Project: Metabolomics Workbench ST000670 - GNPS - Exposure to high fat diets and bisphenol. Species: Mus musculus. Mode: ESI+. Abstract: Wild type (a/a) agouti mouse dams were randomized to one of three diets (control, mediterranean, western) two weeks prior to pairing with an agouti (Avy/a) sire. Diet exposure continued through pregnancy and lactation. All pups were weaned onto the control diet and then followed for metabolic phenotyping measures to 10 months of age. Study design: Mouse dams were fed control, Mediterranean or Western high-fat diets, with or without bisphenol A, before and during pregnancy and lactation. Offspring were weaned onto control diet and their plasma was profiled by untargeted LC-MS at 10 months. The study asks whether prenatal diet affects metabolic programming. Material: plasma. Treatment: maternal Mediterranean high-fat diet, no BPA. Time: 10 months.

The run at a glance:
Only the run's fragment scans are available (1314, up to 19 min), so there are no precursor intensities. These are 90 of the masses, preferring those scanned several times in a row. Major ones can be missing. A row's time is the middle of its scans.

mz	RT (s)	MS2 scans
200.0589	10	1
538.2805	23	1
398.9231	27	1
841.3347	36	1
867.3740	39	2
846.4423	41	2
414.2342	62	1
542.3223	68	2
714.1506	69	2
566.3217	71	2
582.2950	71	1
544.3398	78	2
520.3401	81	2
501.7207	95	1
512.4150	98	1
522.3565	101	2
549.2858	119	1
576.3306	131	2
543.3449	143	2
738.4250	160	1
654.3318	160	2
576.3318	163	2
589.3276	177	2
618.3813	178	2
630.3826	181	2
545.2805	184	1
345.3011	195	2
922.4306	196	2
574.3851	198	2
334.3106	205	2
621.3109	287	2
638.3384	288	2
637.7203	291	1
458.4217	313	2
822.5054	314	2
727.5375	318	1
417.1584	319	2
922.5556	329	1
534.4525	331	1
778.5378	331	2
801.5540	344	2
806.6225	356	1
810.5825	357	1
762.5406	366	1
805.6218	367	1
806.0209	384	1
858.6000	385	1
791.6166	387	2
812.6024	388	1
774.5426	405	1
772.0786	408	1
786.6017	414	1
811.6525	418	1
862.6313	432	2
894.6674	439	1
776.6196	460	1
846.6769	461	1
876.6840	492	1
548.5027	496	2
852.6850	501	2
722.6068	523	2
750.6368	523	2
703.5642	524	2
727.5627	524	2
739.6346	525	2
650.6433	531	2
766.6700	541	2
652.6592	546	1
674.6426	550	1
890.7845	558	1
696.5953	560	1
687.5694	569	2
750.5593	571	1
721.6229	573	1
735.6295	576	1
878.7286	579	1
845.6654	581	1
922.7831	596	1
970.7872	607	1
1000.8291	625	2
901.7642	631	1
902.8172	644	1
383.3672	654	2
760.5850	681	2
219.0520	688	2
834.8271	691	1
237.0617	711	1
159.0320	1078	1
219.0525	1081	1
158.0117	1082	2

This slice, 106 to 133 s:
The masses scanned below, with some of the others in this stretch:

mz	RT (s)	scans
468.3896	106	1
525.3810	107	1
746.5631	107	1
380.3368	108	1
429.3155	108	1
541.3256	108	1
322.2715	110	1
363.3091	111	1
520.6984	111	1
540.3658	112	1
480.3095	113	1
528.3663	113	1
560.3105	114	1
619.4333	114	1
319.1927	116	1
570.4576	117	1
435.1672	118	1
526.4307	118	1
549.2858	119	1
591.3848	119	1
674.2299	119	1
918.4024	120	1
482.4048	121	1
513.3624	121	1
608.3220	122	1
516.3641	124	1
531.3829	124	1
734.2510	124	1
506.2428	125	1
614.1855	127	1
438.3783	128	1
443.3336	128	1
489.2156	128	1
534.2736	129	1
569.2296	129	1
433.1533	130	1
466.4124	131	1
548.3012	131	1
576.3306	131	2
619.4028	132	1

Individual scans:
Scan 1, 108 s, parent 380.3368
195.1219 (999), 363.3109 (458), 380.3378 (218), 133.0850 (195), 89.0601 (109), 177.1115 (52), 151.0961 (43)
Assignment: [M+NH4]+ of C20H42O5; probably 3,6,9,12-Tetraoxatetracosan-1-ol, CCCCCCCCCCCCOCCOCCOCCOCCO or a near isomer. Estimated probability 0.79. Likely class: Organooxygen compounds.
Annotated peaks: 151.0961 C6H15O4+ | 195.1219 C8H19O5+ | 363.3109 C20H43O5+ (loss of NH3) | 380.3378 C20H46NO5+ (precursor)

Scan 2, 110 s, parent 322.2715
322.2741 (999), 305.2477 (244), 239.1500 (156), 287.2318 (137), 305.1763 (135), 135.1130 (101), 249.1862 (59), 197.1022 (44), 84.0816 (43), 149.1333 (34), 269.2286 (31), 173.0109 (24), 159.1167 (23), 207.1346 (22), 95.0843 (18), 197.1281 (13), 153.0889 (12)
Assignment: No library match. No formula scored well. Low-mass fragments fit 84.0816 C5H10N+. Commonly read as 84.0816 (lysine or pipecolate immonium), though other structures fit.

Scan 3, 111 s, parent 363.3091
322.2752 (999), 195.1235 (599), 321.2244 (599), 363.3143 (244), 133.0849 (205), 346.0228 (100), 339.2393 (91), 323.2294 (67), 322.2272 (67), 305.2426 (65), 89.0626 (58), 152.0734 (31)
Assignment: Comes out with scan 1, and the two masses fit one molecule, C20H42O5, as [M+NH4]+ there and [M+H]+ here. That would make the ion C20H43O5+.

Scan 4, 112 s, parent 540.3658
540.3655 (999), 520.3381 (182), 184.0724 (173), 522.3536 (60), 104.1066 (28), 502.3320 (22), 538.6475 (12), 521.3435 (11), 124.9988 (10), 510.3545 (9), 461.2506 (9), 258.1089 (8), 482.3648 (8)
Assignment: Best ion formula, uncertain: C26H55NO8P+. Estimated probability 0.86. Likely class: Glycerophospholipids.
Annotated peaks: 104.1066 C5H14NO+ | 124.9988 C2H6O4P+ | 184.0724 C5H15NO4P+ | 258.1089 C8H21NO6P+ | 510.3545 C25H53NO7P+ (loss of CH2O) | 522.3536 C26H53NO7P+ (loss of H2O) | 540.3655 C26H55NO8P+ (precursor)

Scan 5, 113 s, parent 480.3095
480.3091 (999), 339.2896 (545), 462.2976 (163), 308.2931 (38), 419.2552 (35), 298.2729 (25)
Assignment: [M+H]+ of LPE 18:1, C23H46NO7P (rule-based lipid annotation).
Annotated peaks: 298.2729 C18H36NO2+ | 308.2931 C20H38NO+ | 339.2896 C21H39O3+ | 419.2552 C21H40O6P+ (loss of C2H7NO) | 462.2976 C23H45NO6P+ (loss of H2O) | 480.3091 C23H47NO7P+ (precursor)

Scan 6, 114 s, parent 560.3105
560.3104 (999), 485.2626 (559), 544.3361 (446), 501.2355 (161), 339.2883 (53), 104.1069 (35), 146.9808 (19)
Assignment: Best ion formula, uncertain: C26H52KNO7P+. A better scan would help confirm this.

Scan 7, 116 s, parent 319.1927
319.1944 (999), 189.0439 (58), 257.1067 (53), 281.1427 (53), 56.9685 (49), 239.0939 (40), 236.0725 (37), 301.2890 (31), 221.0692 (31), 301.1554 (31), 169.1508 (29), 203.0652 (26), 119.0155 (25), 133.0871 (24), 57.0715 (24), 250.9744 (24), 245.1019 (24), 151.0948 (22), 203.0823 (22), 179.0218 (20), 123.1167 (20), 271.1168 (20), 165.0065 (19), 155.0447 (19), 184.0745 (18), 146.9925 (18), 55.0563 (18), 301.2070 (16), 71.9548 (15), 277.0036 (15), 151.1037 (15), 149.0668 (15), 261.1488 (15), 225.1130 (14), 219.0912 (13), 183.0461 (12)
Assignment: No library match. No formula scored well. Low-mass fragments fit 123.1167 C9H15+.

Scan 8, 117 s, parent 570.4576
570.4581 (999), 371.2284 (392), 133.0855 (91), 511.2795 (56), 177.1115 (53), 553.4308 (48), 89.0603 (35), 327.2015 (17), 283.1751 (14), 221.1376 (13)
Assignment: Likely formula C29H60O9 ([M+NH4]+, ion C29H64NO9+). Estimated probability 0.96. Likely class: Organooxygen compounds.
Annotated peaks: 89.0603 C4H9O2+ | 133.0855 C6H13O3+ | 177.1115 C8H17O4+ | 327.2015 C14H31O8+ | 371.2284 C16H35O9+ | 553.4308 C29H61O9+ (loss of NH3) | 570.4581 C29H64NO9+ (precursor)
Structure candidates for C29H60O9 [M+NH4]+, most likely first: CCCCCCCCCCCC(C)OCCOCCOCCOCCOCCOCCOCCOCCO (0.23) | CCCCCCCCCCCCCOCCOCCOCCOCCOCCOCCOCCOCCO (0.06) | CCCCCCC(CCCCCC)OCCOCCOCCOCCOCCOCCOCCOCCO (in silico) (0.03) | not listed (0.68)

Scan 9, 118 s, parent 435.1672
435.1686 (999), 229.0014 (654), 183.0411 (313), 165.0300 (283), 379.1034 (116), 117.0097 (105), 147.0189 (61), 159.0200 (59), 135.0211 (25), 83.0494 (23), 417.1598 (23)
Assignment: Likely formula C19H32O7P2 ([M+H]+, ion C19H33O7P2+). Estimated probability 0.95. Likely class: Benzene and substituted derivatives.
Annotated peaks: 159.0200 C6H8O3P+ | 165.0300 C5H10O4P+ | 229.0014 C5H11O6P2+ | 435.1686 C19H33O7P2+ (precursor)
Structure candidates for C19H32O7P2 [M+H]+, most likely first: CC(C)(C)c1ccc(OP2OCC(CO)(COP(O)O)CO2)c(C(C)(C)C)c1 (in silico) (0.20) | not listed (0.80)

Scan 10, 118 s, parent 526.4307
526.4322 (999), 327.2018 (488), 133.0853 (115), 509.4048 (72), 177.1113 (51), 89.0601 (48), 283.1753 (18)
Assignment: Likely formula C27H56O8 ([M+NH4]+, ion C27H60NO8+). Estimated probability 0.92. Likely class: Organooxygen compounds.
Annotated peaks: 327.2018 C14H31O8+ | 509.4048 C27H57O8+ (loss of NH3) | 526.4322 C27H60NO8+ (precursor)

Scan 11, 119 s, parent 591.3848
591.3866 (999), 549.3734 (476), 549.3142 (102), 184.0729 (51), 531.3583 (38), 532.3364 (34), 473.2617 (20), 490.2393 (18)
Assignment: Elutes with scan 8, and the two masses fit one molecule, C29H60O9, as [M+NH4]+ there and [M+K]+ here. So this ion is probably C29H60KO9+.

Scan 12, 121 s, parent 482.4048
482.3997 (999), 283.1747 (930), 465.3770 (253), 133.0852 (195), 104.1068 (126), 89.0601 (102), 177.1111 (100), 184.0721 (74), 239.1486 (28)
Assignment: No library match. No formula scored well. Neutral losses: NH3 to 465.3770. Low-mass fragments fit 104.1068 C5H14NO+, 89.0601 C4H9O2+.

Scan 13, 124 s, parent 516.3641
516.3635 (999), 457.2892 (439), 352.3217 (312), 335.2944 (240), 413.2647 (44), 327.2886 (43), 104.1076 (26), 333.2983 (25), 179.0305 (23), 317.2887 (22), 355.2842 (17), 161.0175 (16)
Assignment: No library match. No formula scored well. Neutral losses: C3H9N to 457.2892. Low-mass fragments fit 104.1076 C5H14NO+.

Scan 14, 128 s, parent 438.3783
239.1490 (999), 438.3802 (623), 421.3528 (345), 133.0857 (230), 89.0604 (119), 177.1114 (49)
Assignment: Likely formula C23H48O6 ([M+NH4]+, ion C23H52NO6+). Estimated probability 0.98. Likely class: Organooxygen compounds.
Annotated peaks: 239.1490 C10H23O6+ | 421.3528 C23H49O6+ (loss of NH3) | 438.3802 C23H52NO6+ (precursor)
Structure candidates for C23H48O6 [M+NH4]+, most likely first: 2-[2-[2-[2-(2-tridecoxyethoxy)ethoxy]ethoxy]ethoxy]ethanol, CCCCCCCCCCCCCOCCOCCOCCOCCOCCO (0.20) | CCCCCCCCCCCC(C)OCCOCCOCCOCCOCCO (in silico) (0.08) | CC(C)CC(C)CCCC(C)CCOCCOCCOCCOCCOCCO (0.03) | not listed (0.69)

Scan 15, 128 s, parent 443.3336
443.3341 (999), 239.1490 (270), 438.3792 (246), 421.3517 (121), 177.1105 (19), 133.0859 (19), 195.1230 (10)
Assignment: Elutes with scan 14, and together they fit one molecule, C23H48O6, as [M+NH4]+ there and [M+Na]+ here. So this ion is probably C23H48NaO6+.

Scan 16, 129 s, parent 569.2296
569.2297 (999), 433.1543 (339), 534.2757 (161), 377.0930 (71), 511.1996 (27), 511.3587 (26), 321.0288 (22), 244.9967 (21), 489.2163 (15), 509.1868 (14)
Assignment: Likely formula C33H38O6 ([M+K]+, ion C33H38KO6+). This ion alone may not settle the call. Estimated probability 0.80.
Annotated peaks: 377.0930 C24H18KO2+ | 433.1543 C28H26KO2+ | 489.2163 C32H34KO2+ (loss of CH4O4) | 569.2297 C33H38KO6+ (precursor)

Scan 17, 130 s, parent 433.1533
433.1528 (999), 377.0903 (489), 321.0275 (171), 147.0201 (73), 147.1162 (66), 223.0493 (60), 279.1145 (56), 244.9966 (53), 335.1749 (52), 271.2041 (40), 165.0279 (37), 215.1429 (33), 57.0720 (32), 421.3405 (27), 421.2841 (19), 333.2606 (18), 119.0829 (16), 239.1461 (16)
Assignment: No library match. No formula scored well. Neutral losses: C4H8 to 377.0903, H3PO4 to 335.1749. Low-mass fragments fit 147.1162 C11H15+.

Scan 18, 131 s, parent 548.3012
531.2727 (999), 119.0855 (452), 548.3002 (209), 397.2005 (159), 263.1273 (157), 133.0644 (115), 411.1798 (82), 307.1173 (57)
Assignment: Comes out with scan 16, and the two masses fit one molecule, C33H38O6, as [M+K]+ there and [M+NH4]+ here. The ion is then C33H42NO6+.
Annotated peaks: 119.0855 C9H11+ | 133.0644 C9H9O+ | 263.1273 C15H19O4+ | 307.1173 C16H19O6+ | 397.2005 C24H29O5+ | 411.1798 C24H27O6+ | 531.2727 C33H39O6+ (loss of NH3) | 548.3002 C33H42NO6+ (precursor)

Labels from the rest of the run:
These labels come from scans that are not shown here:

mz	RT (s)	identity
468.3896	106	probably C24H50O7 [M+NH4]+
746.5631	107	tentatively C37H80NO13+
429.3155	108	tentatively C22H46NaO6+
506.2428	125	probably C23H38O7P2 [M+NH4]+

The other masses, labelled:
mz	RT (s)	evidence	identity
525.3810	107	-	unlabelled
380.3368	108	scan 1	likely 3,6,9,12-Tetraoxatetracosan-1-ol or an isomer, C20H42O5 [M+NH4]+, usually a lab contaminant
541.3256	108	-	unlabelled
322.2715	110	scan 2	unlabelled
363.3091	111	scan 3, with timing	probably [M+H]+ of the molecule that gives 380.3368 (likely 3,6,9,12-Tetraoxatetracosan-1-ol or an isomer), usually a lab contaminant
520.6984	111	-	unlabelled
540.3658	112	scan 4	tentatively C26H55NO8P+
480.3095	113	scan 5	LPE 18:1, C23H46NO7P [M+H]+
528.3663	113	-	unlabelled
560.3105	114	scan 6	tentatively C26H52KNO7P+
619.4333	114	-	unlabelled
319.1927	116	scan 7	unlabelled
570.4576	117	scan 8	probably C29H60O9 [M+NH4]+, in a PEG-type series, so probably a contaminant
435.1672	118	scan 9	probably C19H32O7P2 [M+H]+
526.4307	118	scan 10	probably C27H56O8 [M+NH4]+, in a PEG-type series, so probably a contaminant
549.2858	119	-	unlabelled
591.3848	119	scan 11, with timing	probably [M+K]+ of the molecule that gives 570.4576 (C29H60O9), in a PEG-type series, so probably a contaminant
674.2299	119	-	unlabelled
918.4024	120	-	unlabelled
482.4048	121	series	likely a PEG-type polymer or detergent, in a series 44.026 Da apart in neutral mass
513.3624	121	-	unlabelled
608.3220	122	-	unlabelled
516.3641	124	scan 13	unlabelled
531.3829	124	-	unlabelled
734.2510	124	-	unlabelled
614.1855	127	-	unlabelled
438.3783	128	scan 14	probably C23H48O6 [M+NH4]+, in a PEG-type series, so probably a contaminant
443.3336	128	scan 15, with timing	probably [M+Na]+ of the molecule that gives 438.3783 (C23H48O6), in a PEG-type series, so probably a contaminant
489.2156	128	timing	probably [M+H]+ of the molecule that gives 506.2428 (C23H38O7P2)
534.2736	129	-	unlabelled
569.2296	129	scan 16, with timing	probably [M+K]+ of the molecule that gives 548.3012 (C33H38O6)
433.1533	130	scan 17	unlabelled
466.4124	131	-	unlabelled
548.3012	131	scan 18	probably C33H38O6 [M+NH4]+
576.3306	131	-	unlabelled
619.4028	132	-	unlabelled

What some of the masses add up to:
- At 108 s, 2 masses probably come from one molecule, likely 3,6,9,12-Tetraoxatetracosan-1-ol or an isomer (C20H42O5), usually a lab contaminant: 380.3368 [M+NH4]+ and 363.3091 [M+H]+.
- At 117 s, 2 masses probably come from one molecule, C29H60O9, in a PEG-type series, so probably a contaminant: 570.4576 [M+NH4]+ and 591.3848 [M+K]+.
- At 125 s, 2 masses probably come from one molecule, C23H38O7P2: 506.2428 [M+NH4]+ and 489.2156 [M+H]+.
- At 128 s, 2 masses probably come from one molecule, C23H48O6, in a PEG-type series, so probably a contaminant: 438.3783 [M+NH4]+ and 443.3336 [M+Na]+.
- At 131 s, 2 masses probably come from one molecule, C33H38O6: 548.3012 [M+NH4]+ and 569.2296 [M+K]+.